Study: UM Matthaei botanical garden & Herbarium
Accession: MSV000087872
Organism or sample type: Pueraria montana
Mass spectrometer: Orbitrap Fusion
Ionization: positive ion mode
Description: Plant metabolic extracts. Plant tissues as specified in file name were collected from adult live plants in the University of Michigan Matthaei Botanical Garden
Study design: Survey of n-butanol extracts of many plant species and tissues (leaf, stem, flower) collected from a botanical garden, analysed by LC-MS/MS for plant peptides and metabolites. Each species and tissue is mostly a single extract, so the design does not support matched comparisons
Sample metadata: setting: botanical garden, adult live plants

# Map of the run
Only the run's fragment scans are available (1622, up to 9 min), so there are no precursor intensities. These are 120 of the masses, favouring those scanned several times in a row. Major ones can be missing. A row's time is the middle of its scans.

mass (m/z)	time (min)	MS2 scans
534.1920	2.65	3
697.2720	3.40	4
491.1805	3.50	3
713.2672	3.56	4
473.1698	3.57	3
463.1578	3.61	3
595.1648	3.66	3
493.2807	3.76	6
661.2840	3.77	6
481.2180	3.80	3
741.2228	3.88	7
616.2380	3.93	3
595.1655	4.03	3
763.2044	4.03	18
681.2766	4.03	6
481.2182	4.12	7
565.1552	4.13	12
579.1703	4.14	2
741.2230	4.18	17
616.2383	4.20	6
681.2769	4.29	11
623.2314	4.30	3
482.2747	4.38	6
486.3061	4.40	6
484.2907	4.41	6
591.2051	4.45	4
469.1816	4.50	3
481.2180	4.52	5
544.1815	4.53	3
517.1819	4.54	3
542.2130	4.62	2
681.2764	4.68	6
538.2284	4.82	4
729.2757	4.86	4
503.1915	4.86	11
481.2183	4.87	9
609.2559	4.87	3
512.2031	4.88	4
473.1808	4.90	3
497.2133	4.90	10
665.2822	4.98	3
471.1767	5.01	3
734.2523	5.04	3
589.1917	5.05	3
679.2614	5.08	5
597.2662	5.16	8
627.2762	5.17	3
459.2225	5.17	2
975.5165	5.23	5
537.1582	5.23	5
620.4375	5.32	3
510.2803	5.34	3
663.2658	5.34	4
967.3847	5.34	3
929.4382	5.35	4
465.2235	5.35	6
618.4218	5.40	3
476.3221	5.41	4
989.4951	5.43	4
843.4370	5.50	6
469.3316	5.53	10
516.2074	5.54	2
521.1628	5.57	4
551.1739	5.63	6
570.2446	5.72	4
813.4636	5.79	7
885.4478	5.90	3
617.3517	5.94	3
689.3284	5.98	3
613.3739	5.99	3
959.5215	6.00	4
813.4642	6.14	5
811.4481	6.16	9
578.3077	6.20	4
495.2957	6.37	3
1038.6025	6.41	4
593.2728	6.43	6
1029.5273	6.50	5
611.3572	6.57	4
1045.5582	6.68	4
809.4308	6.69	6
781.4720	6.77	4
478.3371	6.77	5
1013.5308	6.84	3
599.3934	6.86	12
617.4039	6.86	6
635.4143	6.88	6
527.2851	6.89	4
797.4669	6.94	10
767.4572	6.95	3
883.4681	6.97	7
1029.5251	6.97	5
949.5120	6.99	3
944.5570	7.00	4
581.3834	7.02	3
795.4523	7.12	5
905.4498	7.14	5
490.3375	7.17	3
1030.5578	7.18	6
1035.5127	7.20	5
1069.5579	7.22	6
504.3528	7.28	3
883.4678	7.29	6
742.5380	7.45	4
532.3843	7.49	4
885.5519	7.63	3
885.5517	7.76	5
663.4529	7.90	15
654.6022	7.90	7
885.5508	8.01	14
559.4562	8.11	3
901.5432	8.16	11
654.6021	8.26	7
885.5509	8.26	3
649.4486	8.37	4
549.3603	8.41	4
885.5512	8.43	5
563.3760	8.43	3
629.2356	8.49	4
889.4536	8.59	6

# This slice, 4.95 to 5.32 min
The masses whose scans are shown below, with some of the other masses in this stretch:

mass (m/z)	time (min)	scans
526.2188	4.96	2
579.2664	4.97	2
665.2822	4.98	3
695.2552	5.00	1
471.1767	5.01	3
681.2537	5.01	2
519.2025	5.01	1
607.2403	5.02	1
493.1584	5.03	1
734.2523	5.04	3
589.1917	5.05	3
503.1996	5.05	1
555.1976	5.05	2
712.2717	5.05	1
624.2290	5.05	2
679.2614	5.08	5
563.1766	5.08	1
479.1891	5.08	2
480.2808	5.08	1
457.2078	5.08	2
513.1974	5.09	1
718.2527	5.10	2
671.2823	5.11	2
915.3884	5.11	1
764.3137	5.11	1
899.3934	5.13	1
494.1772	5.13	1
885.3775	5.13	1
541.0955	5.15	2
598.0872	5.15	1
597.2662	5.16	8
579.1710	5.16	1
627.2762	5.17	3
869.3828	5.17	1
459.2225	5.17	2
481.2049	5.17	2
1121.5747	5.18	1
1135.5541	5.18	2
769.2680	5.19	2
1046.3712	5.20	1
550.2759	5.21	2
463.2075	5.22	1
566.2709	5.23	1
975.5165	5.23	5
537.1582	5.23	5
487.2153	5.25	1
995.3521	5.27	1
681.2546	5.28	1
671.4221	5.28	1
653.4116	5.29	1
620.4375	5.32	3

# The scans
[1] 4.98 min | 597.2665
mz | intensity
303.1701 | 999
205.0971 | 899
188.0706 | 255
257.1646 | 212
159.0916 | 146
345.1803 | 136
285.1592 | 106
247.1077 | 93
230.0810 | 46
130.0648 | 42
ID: Formula candidates: C28H41N2O12+, score 0.13. Fragments with one fitting formula: 159.0916 C10H11N2+.

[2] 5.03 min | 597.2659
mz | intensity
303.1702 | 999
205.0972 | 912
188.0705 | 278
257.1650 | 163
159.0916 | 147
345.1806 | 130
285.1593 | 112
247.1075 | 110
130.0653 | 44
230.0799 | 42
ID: Formula candidates: C28H41N2O12+, score 0.41. Fragments with one fitting formula: 159.0916 C10H11N2+.

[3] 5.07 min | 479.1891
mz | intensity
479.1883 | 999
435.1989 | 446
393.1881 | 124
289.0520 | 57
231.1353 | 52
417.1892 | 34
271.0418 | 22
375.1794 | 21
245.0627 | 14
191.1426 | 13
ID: C22H32NaO10+; most likely C22H32O10 as [M+Na]+. No structure assigned. Estimated probability 0.96.
Possible structures for C22H32O10 [M+Na]+ (probability): CC1=CC(=O)CC(C)(C)C1C=CC(C)OC1OC(COC(=O)CC(=O)O)C(O)C(O)C1O (in silico), p=0.16; something else, p=0.84
Peak assignments: 479.1883 precursor; 435.1989 C21H32NaO8+; 417.1892 C21H30NaO7+; 393.1881 C19H30NaO7+; 289.0520 C9H14NaO9+; 271.0418 C9H12NaO8+; 231.1353 C13H20NaO2+

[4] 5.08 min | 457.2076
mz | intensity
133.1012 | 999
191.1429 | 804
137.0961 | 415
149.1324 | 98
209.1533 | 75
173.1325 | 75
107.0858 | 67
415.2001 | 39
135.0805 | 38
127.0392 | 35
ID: Appears at about the same time as scan 3, and together they fit one molecule, C22H32O10, as [M+Na]+ there and [M+H]+ here. The ion is then C22H33O10+.
Possible structures for C22H32O10 [M+H]+ (probability): CC1=CC(=O)CC(C)(C)C1C=CC(C)OC1OC(COC(=O)CC(=O)O)C(O)C(O)C1O (in silico), p=0.19; something else, p=0.81
Peak assignments: 209.1533 C13H21O2+; 191.1429 C13H19O+; 173.1325 C13H17+; 149.1324 C11H17+; 137.0961 C9H13O+; 133.1012 C10H13+; 107.0858 C8H11+

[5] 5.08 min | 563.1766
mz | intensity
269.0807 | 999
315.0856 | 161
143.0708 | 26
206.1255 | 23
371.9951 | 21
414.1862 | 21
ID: Best ion formula, uncertain: C27H31O13+. Estimated probability 0.82.
Possible structures for C27H30O13 [M+H]+ (probability): Glycyroside, COc1ccc(-c2coc3cc(OC4OC(CO)C(O)C(O)C4OC4OCC(O)(CO)C4O)ccc3c2=O)cc1, p=0.12; COc1ccc(-c2coc3cc(OC4OC(OC5OC(CO)C(O)C(O)C5O)CC(O)C4O)ccc3c2=O)cc1, p=0.05; something else, p=0.83
Peak assignments: 315.0856 C17H15O6+; 269.0807 C16H13O4+

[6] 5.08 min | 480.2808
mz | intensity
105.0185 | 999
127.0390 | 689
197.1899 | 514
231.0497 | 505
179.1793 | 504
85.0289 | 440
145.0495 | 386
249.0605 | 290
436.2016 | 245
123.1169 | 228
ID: C22H42NO10+; most likely C22H38O10 as [M+NH4]+. No structure assigned. Estimated probability 0.97.
Peak assignments: 249.0605 C9H13O8+; 231.0497 C9H11O7+; 197.1899 C13H25O+; 179.1793 C13H23+; 145.0495 C6H9O4+; 127.0390 C6H7O3+; 123.1169 C9H15+; 105.0185 C3H5O4+; 85.0289 C4H5O2+

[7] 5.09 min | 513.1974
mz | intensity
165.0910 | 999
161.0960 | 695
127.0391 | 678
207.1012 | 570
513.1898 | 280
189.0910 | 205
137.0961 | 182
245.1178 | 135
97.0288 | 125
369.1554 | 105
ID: Best ion formula, uncertain: C24H33O12+. Estimated probability 0.85.
Peak assignments: 369.1554 C18H25O8+; 245.1178 C15H17O3+; 207.1012 C12H15O3+; 189.0910 C12H13O2+; 165.0910 C10H13O2+; 161.0960 C11H13O+; 137.0961 C9H13O+; 127.0391 C6H7O3+; 97.0288 C5H5O2+

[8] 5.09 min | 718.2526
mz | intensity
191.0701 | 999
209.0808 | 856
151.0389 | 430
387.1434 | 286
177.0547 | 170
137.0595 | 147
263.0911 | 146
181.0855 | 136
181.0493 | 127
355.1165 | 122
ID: Formula candidates: C31H44NO18+, score 0.26.

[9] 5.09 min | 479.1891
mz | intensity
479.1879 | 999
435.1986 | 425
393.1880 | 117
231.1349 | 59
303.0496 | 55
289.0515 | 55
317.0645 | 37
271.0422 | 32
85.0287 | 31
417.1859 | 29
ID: C22H32NaO10+; most likely C22H32O10 as [M+Na]+. No structure assigned. Estimated probability 0.93.
Possible structures for C22H32O10 [M+Na]+ (probability): CC1=CC(=O)CC(C)(C)C1C=CC(C)OC1OC(COC(=O)CC(=O)O)C(O)C(O)C1O (in silico), p=0.16; something else, p=0.84
Peak assignments: 479.1879 precursor; 435.1986 C21H32NaO8+; 393.1880 C19H30NaO7+; 317.0645 C14H14NaO7+; 271.0422 C9H12NaO8+; 231.1349 C13H20NaO2+; 85.0287 C4H5O2+

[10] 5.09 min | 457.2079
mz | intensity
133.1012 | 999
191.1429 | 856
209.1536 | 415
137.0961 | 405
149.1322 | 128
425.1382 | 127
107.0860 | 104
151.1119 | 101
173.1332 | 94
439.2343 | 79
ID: Elutes with scan 3, and together they fit one molecule, C22H32O10, as [M+Na]+ there and [M+H]+ here. The ion is then C22H33O10+.
Possible structures for C22H32O10 [M+H]+ (probability): CC1=CC(=O)CC(C)(C)C1C=CC(C)OC1OC(COC(=O)CC(=O)O)C(O)C(O)C1O (in silico), p=0.19; something else, p=0.81
Peak assignments: 209.1536 C13H21O2+; 191.1429 C13H19O+; 173.1332 C13H17+; 151.1119 C10H15O+; 149.1322 C11H17+; 137.0961 C9H13O+; 133.1012 C10H13+; 107.0860 C8H11+

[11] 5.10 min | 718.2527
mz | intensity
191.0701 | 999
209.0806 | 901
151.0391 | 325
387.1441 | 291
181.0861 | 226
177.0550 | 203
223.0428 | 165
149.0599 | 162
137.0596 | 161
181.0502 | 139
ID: Formula candidates: C29H45NNaO18+, score 0.30.

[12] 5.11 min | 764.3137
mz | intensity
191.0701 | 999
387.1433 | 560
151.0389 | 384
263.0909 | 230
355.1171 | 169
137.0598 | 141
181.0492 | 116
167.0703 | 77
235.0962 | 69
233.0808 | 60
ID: Tentatively COc1cc(C2OC(c3cc(OC)c(OC(CO)C(O)c4ccc(OC5OC(CO)C(O)C(O)C5O)c(OC)c4)c(OC)c3)C3COCC23)ccc1O or a related isomer (C37H46O16, [M+NH4]+). Estimated probability 0.52. Class: Lignan glycosides.
Peak assignments: 387.1433 C21H23O7+; 355.1171 C20H19O6+; 263.0909 C14H15O5+; 235.0962 C13H15O4+; 233.0808 C13H13O4+; 191.0701 C11H11O3+; 181.0492 C9H9O4+; 167.0703 C9H11O3+; 151.0389 C8H7O3+; 137.0598 C8H9O2+

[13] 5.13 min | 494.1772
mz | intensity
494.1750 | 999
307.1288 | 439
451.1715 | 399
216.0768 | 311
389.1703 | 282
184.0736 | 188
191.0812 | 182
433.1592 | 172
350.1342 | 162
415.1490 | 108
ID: Formula candidates: C22H28N3O10+, score 0.51. Top candidate: [M+H]+ of C22H27N3O10. If C22H28N3O10+: fragments: 451.1715 C21H27N2O9+, 433.1592 C21H25N2O8+, 415.1490 C21H23N2O7+, 389.1703 C20H25N2O6+, 350.1342 C16H20N3O6+, 307.1288 C15H19N2O5+, 216.0768 C11H10N3O2+, 191.0812 C10H11N2O2+. Losses from the precursor: HNCO to 451.1715.

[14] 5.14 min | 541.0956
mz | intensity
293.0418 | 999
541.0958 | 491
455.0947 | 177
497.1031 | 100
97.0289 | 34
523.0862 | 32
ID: Likely O=C(O)CC(=O)OCC1OC(Oc2cc(O)c3c(=O)cc(-c4ccc(O)cc4)oc3c2)C(O)C(O)C1O or a close isomer (C24H22O13, [M+Na]+). Estimated probability 0.83.
Possible structures for C24H22O13 [M+Na]+ (probability): O=C(O)CC(=O)OCC1OC(Oc2cc(O)c3c(=O)cc(-c4ccc(O)cc4)oc3c2)C(O)C(O)C1O, p=0.16; Malonylgenistin, O=C(O)CC(=O)OCC1OC(Oc2cc(O)c3c(=O)c(-c4ccc(O)cc4)coc3c2)C(O)C(O)C1O, p=0.06; something else, p=0.78
Peak assignments: 541.0958 precursor; 455.0947 C21H20NaO10+; 293.0418 C15H10NaO5+

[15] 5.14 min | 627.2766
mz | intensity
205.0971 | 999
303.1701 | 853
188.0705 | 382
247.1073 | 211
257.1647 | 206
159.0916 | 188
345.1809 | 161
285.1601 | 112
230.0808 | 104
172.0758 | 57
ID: Formula candidates: C29H43N2O13+, score 0.19. Losses from the precursor: C12H20O10 to 303.1701. Fragments with one fitting formula: 159.0916 C10H11N2+.

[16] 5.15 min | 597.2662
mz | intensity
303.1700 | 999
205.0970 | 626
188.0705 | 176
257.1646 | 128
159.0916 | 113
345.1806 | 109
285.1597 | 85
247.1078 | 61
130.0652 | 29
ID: Formula candidates: C28H41N2O12+, score 0.17. Fragments with one fitting formula: 159.0916 C10H11N2+.

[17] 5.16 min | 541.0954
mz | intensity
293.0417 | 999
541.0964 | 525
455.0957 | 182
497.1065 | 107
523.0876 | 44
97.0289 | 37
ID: Likely O=C(O)CC(=O)OCC1OC(Oc2cc(O)c3c(=O)cc(-c4ccc(O)cc4)oc3c2)C(O)C(O)C1O or a close isomer (C24H22O13, [M+Na]+). Estimated probability 0.83.
Possible structures for C24H22O13 [M+Na]+ (probability): O=C(O)CC(=O)OCC1OC(Oc2cc(O)c3c(=O)cc(-c4ccc(O)cc4)oc3c2)C(O)C(O)C1O, p=0.16; Malonylgenistin, O=C(O)CC(=O)OCC1OC(Oc2cc(O)c3c(=O)c(-c4ccc(O)cc4)coc3c2)C(O)C(O)C1O, p=0.06; something else, p=0.78
Peak assignments: 541.0964 precursor; 497.1065 C23H22NaO11+; 455.0957 C21H20NaO10+; 293.0417 C15H10NaO5+

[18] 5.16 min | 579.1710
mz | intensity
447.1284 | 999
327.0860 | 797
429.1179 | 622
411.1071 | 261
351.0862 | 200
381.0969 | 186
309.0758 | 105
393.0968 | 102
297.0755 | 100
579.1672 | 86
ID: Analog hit: a known compound | O=c1c(-c2ccc(O)cc2)coc2c(C3OC(CO)C(O)C(OC4OCC(O)C(O)C4O)C3O)c(O)cc(O)c12 | [M+H]+ | delta +14.0157 | +CH2. Ion C27H31O14+, neutral C27H30O14. Likely change: one more CH2 (methylated form or homolog). The scaffold is a hypothesis.
Peak assignments: 579.1672 precursor; 447.1284 C22H23O10+; 429.1179 C22H21O9+; 411.1071 C22H19O8+; 381.0969 C21H17O7+; 351.0862 C20H15O6+; 327.0860 C18H15O6+; 309.0758 C18H13O5+; 297.0755 C17H13O5+

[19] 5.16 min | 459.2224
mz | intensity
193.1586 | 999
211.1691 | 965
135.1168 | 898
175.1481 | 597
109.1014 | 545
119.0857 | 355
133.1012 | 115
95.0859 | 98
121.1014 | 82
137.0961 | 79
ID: Tentatively CC1=CC(=O)CC(C)(C)C1CCC(C)OC1OC(COC(=O)CC(=O)O)C(O)C(O)C1O or a related isomer (C22H34O10, [M+H]+). Estimated probability 0.70. Class: Fatty Acyls.
Peak assignments: 211.1691 C13H23O2+; 193.1586 C13H21O+; 175.1481 C13H19+; 137.0961 C9H13O+; 135.1168 C10H15+; 133.1012 C10H13+; 121.1014 C9H13+; 119.0857 C9H11+; 109.1014 C8H13+; 95.0859 C7H11+

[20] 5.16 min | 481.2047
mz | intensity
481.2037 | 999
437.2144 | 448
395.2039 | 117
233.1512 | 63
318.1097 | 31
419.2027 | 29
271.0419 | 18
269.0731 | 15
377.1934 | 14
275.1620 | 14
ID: Appears at about the same time as scan 19, and together they fit one molecule, C22H34O10, as [M+H]+ there and [M+Na]+ here. That would make the ion C22H34NaO10+.
Possible structures for C22H34O10 [M+Na]+ (probability): CC1=CC(=O)CC(C)(C)C1CCC(C)OC1OC(COC(=O)CC(=O)O)C(O)C(O)C1O, p=0.35; something else, p=0.65
Peak assignments: 481.2037 precursor; 437.2144 C21H34NaO8+; 419.2027 C21H32NaO7+; 395.2039 C19H32NaO7+; 271.0419 C9H12NaO8+; 233.1512 C13H22NaO2+

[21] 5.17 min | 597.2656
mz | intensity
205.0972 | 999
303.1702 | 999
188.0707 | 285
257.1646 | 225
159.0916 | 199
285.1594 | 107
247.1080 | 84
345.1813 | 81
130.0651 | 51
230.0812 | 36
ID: Formula candidates: C28H41N2O12+, score 0.41. Fragments with one fitting formula: 159.0916 C10H11N2+, 130.0651 C9H8N+.

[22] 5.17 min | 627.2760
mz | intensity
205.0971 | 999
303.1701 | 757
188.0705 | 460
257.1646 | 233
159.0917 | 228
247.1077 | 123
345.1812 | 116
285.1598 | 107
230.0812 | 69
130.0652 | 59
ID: Formula candidates: C29H43N2O13+, score 0.41. Losses from the precursor: C12H20O10 to 303.1701. Fragments with one fitting formula: 159.0917 C10H11N2+, 130.0652 C9H8N+.

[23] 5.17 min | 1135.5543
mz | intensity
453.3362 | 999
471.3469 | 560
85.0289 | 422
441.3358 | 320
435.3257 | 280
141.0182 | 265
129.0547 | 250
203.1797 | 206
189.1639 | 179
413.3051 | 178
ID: Tentatively CC1OC(OC2C(O)C(CO)OC(OC3C(O)C(OC4C(O)CC5(C)C(CCC6(C)C5CC=C5C7CC(C)(C)CCC7(C(=O)OC7OC(CO)C(O)C(O)C7O)CCC56C)C4(C)CO)OC(C(=O)O)C3O)C2O)C(O)C(O)C1O or a related isomer (C54H86O25, [M+H]+). Estimated probability 0.52.
Peak assignments: 471.3469 C30H47O4+; 453.3362 C30H45O3+; 441.3358 C29H45O3+; 435.3257 C30H43O2+; 413.3051 C27H41O3+; 203.1797 C15H23+; 189.1639 C14H21+; 141.0182 C6H5O4+; 129.0547 C6H9O3+; 85.0289 C4H5O2+

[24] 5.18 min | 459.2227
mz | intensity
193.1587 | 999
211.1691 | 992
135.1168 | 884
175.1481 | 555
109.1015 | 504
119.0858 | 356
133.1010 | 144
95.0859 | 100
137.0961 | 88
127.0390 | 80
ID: Tentatively CC1=CC(=O)CC(C)(C)C1CCC(C)OC1OC(COC(=O)CC(=O)O)C(O)C(O)C1O or a related isomer (C22H34O10, [M+H]+). Estimated probability 0.70.
Peak assignments: 211.1691 C13H23O2+; 193.1587 C13H21O+; 175.1481 C13H19+; 137.0961 C9H13O+; 135.1168 C10H15+; 133.1010 C10H13+; 127.0390 C6H7O3+; 119.0858 C9H11+; 109.1015 C8H13+; 95.0859 C7H11+

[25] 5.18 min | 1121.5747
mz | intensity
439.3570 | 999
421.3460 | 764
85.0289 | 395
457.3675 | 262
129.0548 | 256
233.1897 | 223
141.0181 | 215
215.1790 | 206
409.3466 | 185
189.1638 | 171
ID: Tentatively CC1OC(OC2C(OC3C(OC4CCC5(C)C(CCC6(C)C5CC=C5C7CC(C)(C)C(O)C(OC8OC(CO)C(O)C(O)C8O)C7(C)CCC56C)C4(C)CO)OC(C(=O)O)C(O)C3O)OC(CO)C(O)C2O)C(O)C(O)C1O or a related isomer (C54H88O24, [M+H]+). Estimated probability 0.52.
Peak assignments: 457.3675 C30H49O3+; 439.3570 C30H47O2+; 421.3460 C30H45O+; 409.3466 C29H45O+; 233.1897 C16H25O+; 215.1790 C16H23+; 189.1638 C14H21+; 141.0181 C6H5O4+; 129.0548 C6H9O3+; 85.0289 C4H5O2+

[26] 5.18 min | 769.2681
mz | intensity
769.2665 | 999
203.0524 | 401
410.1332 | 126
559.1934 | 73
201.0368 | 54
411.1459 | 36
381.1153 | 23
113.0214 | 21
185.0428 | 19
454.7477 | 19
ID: Appears at about the same time as scan 12, and together they fit one molecule, C37H46O16, as [M+NH4]+ there and [M+Na]+ here. The ion is then C37H46NaO16+.
Peak assignments: 769.2665 precursor; 559.1934 C30H32NaO9+; 410.1332 C21H23NaO7+•; 381.1153 C16H22NaO9+; 203.0524 C6H12NaO6+; 201.0368 C6H10NaO6+; 185.0428 C6H10NaO5+; 113.0214 C3H6NaO3+

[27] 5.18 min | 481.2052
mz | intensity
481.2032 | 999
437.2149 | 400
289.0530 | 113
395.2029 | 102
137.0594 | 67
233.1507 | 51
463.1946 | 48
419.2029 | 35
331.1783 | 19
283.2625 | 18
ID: Comes out with scan 19, and the two masses fit one molecule, C22H34O10, as [M+H]+ there and [M+Na]+ here. So this ion is probably C22H34NaO10+.
Possible structures for C22H34O10 [M+Na]+ (probability): CC1=CC(O)CC(C)(C)C1C=CC(C)OC1OC(COC(=O)CC(=O)O)C(O)C(O)C1O (in silico), p=0.10; CC1=C(C=CC(C)O)C(C)(C)CC(OC2OC(COC(=O)CC(=O)O)C(O)C(O)C2O)C1 (in silico), p=0.04; something else, p=0.86
Peak assignments: 481.2032 precursor; 463.1946 C22H32NaO9+; 437.2149 C21H34NaO8+; 419.2029 C21H32NaO7+; 395.2029 C19H32NaO7+; 289.0530 C9H14NaO9+; 233.1507 C13H22NaO2+; 137.0594 C8H9O2+

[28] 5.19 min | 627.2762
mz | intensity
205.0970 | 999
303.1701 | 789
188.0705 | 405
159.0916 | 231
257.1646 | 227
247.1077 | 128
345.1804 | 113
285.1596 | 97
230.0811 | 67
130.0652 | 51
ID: Formula candidates: C29H43N2O13+, score 0.40. Losses from the precursor: C12H20O10 to 303.1701. Fragments with one fitting formula: 159.0916 C10H11N2+, 130.0652 C9H8N+.

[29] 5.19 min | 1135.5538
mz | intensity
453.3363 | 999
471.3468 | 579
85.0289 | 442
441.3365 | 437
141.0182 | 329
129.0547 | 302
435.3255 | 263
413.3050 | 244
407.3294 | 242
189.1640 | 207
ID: Tentatively CC1OC(OC2C(O)C(CO)OC(OC3C(O)C(OC4C(O)CC5(C)C(CCC6(C)C5CC=C5C7CC(C)(C)CCC7(C(=O)OC7OC(CO)C(O)C(O)C7O)CCC56C)C4(C)CO)OC(C(=O)O)C3O)C2O)C(O)C(O)C1O or a related isomer (C54H86O25, [M+H]+). Estimated probability 0.52.
Peak assignments: 471.3468 C30H47O4+; 453.3363 C30H45O3+; 441.3365 C29H45O3+; 435.3255 C30H43O2+; 413.3050 C27H41O3+; 407.3294 C29H43O+; 189.1640 C14H21+; 141.0182 C6H5O4+; 129.0547 C6H9O3+; 85.0289 C4H5O2+

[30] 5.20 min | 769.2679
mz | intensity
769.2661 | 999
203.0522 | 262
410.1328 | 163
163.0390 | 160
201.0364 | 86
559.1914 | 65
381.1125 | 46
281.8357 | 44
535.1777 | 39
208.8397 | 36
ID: Appears at about the same time as scan 12, and together they fit one molecule, C37H46O16, as [M+NH4]+ there and [M+Na]+ here. That would make the ion C37H46NaO16+.
Peak assignments: 769.2661 precursor; 559.1914 C30H32NaO9+; 535.1777 C24H32NaO12+; 410.1328 C21H23NaO7+•; 381.1125 C25H17O4+; 203.0522 C6H12NaO6+; 201.0364 C6H10NaO6+; 163.0390 C9H7O3+

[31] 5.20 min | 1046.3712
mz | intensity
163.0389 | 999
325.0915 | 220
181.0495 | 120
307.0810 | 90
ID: C46H64NO26+; most likely C23H30O13 as [2M+NH4]+. No structure assigned. This ion alone may not settle the call. Estimated probability 0.91.
Peak assignments: 325.0915 C15H17O8+; 307.0810 C15H15O7+; 181.0495 C9H9O4+; 163.0389 C9H7O3+

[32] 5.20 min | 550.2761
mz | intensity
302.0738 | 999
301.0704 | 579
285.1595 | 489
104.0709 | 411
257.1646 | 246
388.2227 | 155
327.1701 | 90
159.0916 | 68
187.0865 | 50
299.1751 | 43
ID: C27H40N3O9+; most likely C27H39N3O9 as [M+H]+. No structure assigned. Estimated probability 0.99.
Peak assignments: 388.2227 C21H30N3O4+; 327.1701 C19H23N2O3+; 301.0704 C16H13O6+; 299.1751 C18H23N2O2+; 285.1595 C17H21N2O2+; 257.1646 C16H21N2O+; 187.0865 C11H11N2O+; 159.0916 C10H11N2+; 104.0709 C4H10NO2+

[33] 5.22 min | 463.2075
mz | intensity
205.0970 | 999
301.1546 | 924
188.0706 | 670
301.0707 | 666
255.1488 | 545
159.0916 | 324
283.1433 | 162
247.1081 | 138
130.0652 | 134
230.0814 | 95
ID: C23H31N2O8+; most likely C23H30N2O8 as [M+H]+. No structure assigned. Estimated probability 0.82.
Peak assignments: 301.1546 C17H21N2O3+; 301.0707 C16H13O6+; 283.1433 C17H19N2O2+; 255.1488 C16H19N2O+; 247.1081 C13H15N2O3+; 230.0814 C13H12NO3+; 205.0970 C11H13N2O2+; 188.0706 C11H10NO2+; 159.0916 C10H11N2+; 130.0652 C9H8N+

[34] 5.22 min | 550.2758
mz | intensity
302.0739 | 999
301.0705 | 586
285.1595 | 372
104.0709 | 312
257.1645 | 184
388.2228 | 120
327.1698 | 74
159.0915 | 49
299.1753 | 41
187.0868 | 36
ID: C27H40N3O9+; most likely C27H39N3O9 as [M+H]+. No structure assigned. Estimated probability 0.99.
Peak assignments: 388.2228 C21H30N3O4+; 327.1698 C19H23N2O3+; 301.0705 C16H13O6+; 299.1753 C18H23N2O2+; 285.1595 C17H21N2O2+; 257.1645 C16H21N2O+; 159.0915 C10H11N2+; 104.0709 C4H10NO2+

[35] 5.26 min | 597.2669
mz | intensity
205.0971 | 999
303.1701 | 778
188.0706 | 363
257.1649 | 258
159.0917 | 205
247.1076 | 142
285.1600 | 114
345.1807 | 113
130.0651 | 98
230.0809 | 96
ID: Formula candidates: C28H41N2O12+, score 0.12. Fragments with one fitting formula: 159.0917 C10H11N2+, 130.0651 C9H8N+.

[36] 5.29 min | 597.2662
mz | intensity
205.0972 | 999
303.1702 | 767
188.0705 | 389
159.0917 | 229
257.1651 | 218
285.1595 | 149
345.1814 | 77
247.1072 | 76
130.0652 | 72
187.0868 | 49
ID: Best ion formula, uncertain: C32H38N4NaO6+. This ion alone may not settle the call. Estimated probability 0.65.
Peak assignments: 303.1702 C17H23N2O3+; 285.1595 C17H21N2O2+; 257.1651 C16H21N2O+; 247.1072 C13H15N2O3+; 205.0972 C11H13N2O2+; 188.0705 C11H10NO2+; 187.0868 C11H11N2O+; 159.0917 C10H11N2+; 130.0652 C9H8N+

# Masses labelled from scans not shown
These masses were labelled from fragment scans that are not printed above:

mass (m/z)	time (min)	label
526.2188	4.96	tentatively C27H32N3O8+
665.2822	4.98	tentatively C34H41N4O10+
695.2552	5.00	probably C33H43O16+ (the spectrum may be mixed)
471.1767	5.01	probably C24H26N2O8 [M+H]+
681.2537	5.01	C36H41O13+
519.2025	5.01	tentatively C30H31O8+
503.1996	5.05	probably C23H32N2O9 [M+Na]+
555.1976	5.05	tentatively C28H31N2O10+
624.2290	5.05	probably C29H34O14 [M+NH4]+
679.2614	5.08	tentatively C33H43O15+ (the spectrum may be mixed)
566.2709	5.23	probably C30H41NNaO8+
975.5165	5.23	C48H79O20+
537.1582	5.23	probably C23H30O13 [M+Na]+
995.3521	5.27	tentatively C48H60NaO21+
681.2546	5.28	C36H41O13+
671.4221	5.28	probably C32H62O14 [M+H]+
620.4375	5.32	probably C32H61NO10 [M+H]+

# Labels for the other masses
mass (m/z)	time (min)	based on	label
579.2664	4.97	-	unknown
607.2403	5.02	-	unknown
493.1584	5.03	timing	probably [M+Na]+ of the molecule that gives 471.1767 (C24H26N2O8)
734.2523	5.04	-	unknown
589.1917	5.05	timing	probably [M+H-H2O]+ of the molecule that gives 624.2290 (C29H34O14)
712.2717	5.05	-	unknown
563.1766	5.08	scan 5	tentatively C27H31O13+
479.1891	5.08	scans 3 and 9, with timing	probably [M+Na]+ of the molecule that gives 457.2078 (C22H32O10)
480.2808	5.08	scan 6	probably C22H38O10 [M+NH4]+
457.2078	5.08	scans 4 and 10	probably C22H32O10 [M+H]+
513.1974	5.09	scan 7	tentatively C24H33O12+
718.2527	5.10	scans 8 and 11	unknown
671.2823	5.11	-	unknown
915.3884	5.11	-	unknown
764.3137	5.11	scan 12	tentatively COc1cc(C2OC(c3cc(OC)c(OC(CO)C(O)c4ccc(OC5OC(CO)C(O)C(O)C5O)c(OC)c4)c(OC)c3)C3COCC23)ccc1O or an isomer, C37H46O16 [M+NH4]+
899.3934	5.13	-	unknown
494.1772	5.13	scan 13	unknown
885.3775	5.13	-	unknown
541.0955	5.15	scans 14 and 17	likely O=C(O)CC(=O)OCC1OC(Oc2cc(O)c3c(=O)cc(-c4ccc(O)cc4)oc3c2)C(O)C(O)C1O or an isomer, C24H22O13 [M+Na]+
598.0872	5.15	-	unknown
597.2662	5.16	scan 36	tentatively C32H38N4NaO6+
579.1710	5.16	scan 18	probably C27H30O14 [M+H]+
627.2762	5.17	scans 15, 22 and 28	unknown
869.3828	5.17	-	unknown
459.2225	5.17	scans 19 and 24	tentatively CC1=CC(=O)CC(C)(C)C1CCC(C)OC1OC(COC(=O)CC(=O)O)C(O)C(O)C1O or an isomer, C22H34O10 [M+H]+
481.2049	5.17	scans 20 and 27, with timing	probably [M+Na]+ of the molecule that gives 459.2225 (C22H34O10)
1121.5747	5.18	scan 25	tentatively CC1OC(OC2C(OC3C(OC4CCC5(C)C(CCC6(C)C5CC=C5C7CC(C)(C)C(O)C(OC8OC(CO)C(O)C(O)C8O)C7(C)CCC56C)C4(C)CO)OC(C(=O)O)C(O)C3O)OC(CO)C(O)C2O)C(O)C(O)C1O or an isomer, C54H88O24 [M+H]+
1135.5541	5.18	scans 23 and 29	tentatively CC1OC(OC2C(O)C(CO)OC(OC3C(O)C(OC4C(O)CC5(C)C(CCC6(C)C5CC=C5C7CC(C)(C)CCC7(C(=O)OC7OC(CO)C(O)C(O)C7O)CCC56C)C4(C)CO)OC(C(=O)O)C3O)C2O)C(O)C(O)C1O or an isomer, C54H86O25 [M+H]+
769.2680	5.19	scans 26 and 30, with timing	probably [M+Na]+ of the molecule that gives 764.3137 (C37H46O16)
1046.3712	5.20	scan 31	probably C23H30O13 [2M+NH4]+
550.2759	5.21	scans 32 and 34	probably C27H39N3O9 [M+H]+
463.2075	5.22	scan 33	probably C23H30N2O8 [M+H]+
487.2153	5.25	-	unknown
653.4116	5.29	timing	probably [M+H-H2O]+ of the molecule that gives 671.4221 (C32H62O14)

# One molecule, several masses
- At 5.01 min, 2 masses probably come from one molecule, C24H26N2O8: 471.1767 [M+H]+ and 493.1584 [M+Na]+.
- At 5.05 min, 2 masses probably come from one molecule, C29H34O14: 624.2290 [M+NH4]+ and 589.1917 [M+H-H2O]+.
- At 5.08 min, 2 masses probably come from one molecule, C22H32O10: 457.2078 [M+H]+ and 479.1891 [M+Na]+.
- At 5.11 min, 2 masses probably come from one molecule, tentatively COc1cc(C2OC(c3cc(OC)c(OC(CO)C(O)c4ccc(OC5OC(CO)C(O)C(O)C5O)c(OC)c4)c(OC)c3)C3COCC23)ccc1O or an isomer (C37H46O16): 764.3137 [M+NH4]+ and 769.2680 [M+Na]+.
- At 5.17 min, 2 masses probably come from one molecule, tentatively CC1=CC(=O)CC(C)(C)C1CCC(C)OC1OC(COC(=O)CC(=O)O)C(O)C(O)C1O or an isomer (C22H34O10): 459.2225 [M+H]+ and 481.2049 [M+Na]+.
- At 5.28 min, 2 masses probably come from one molecule, C32H62O14: 671.4221 [M+H]+ and 653.4116 [M+H-H2O]+.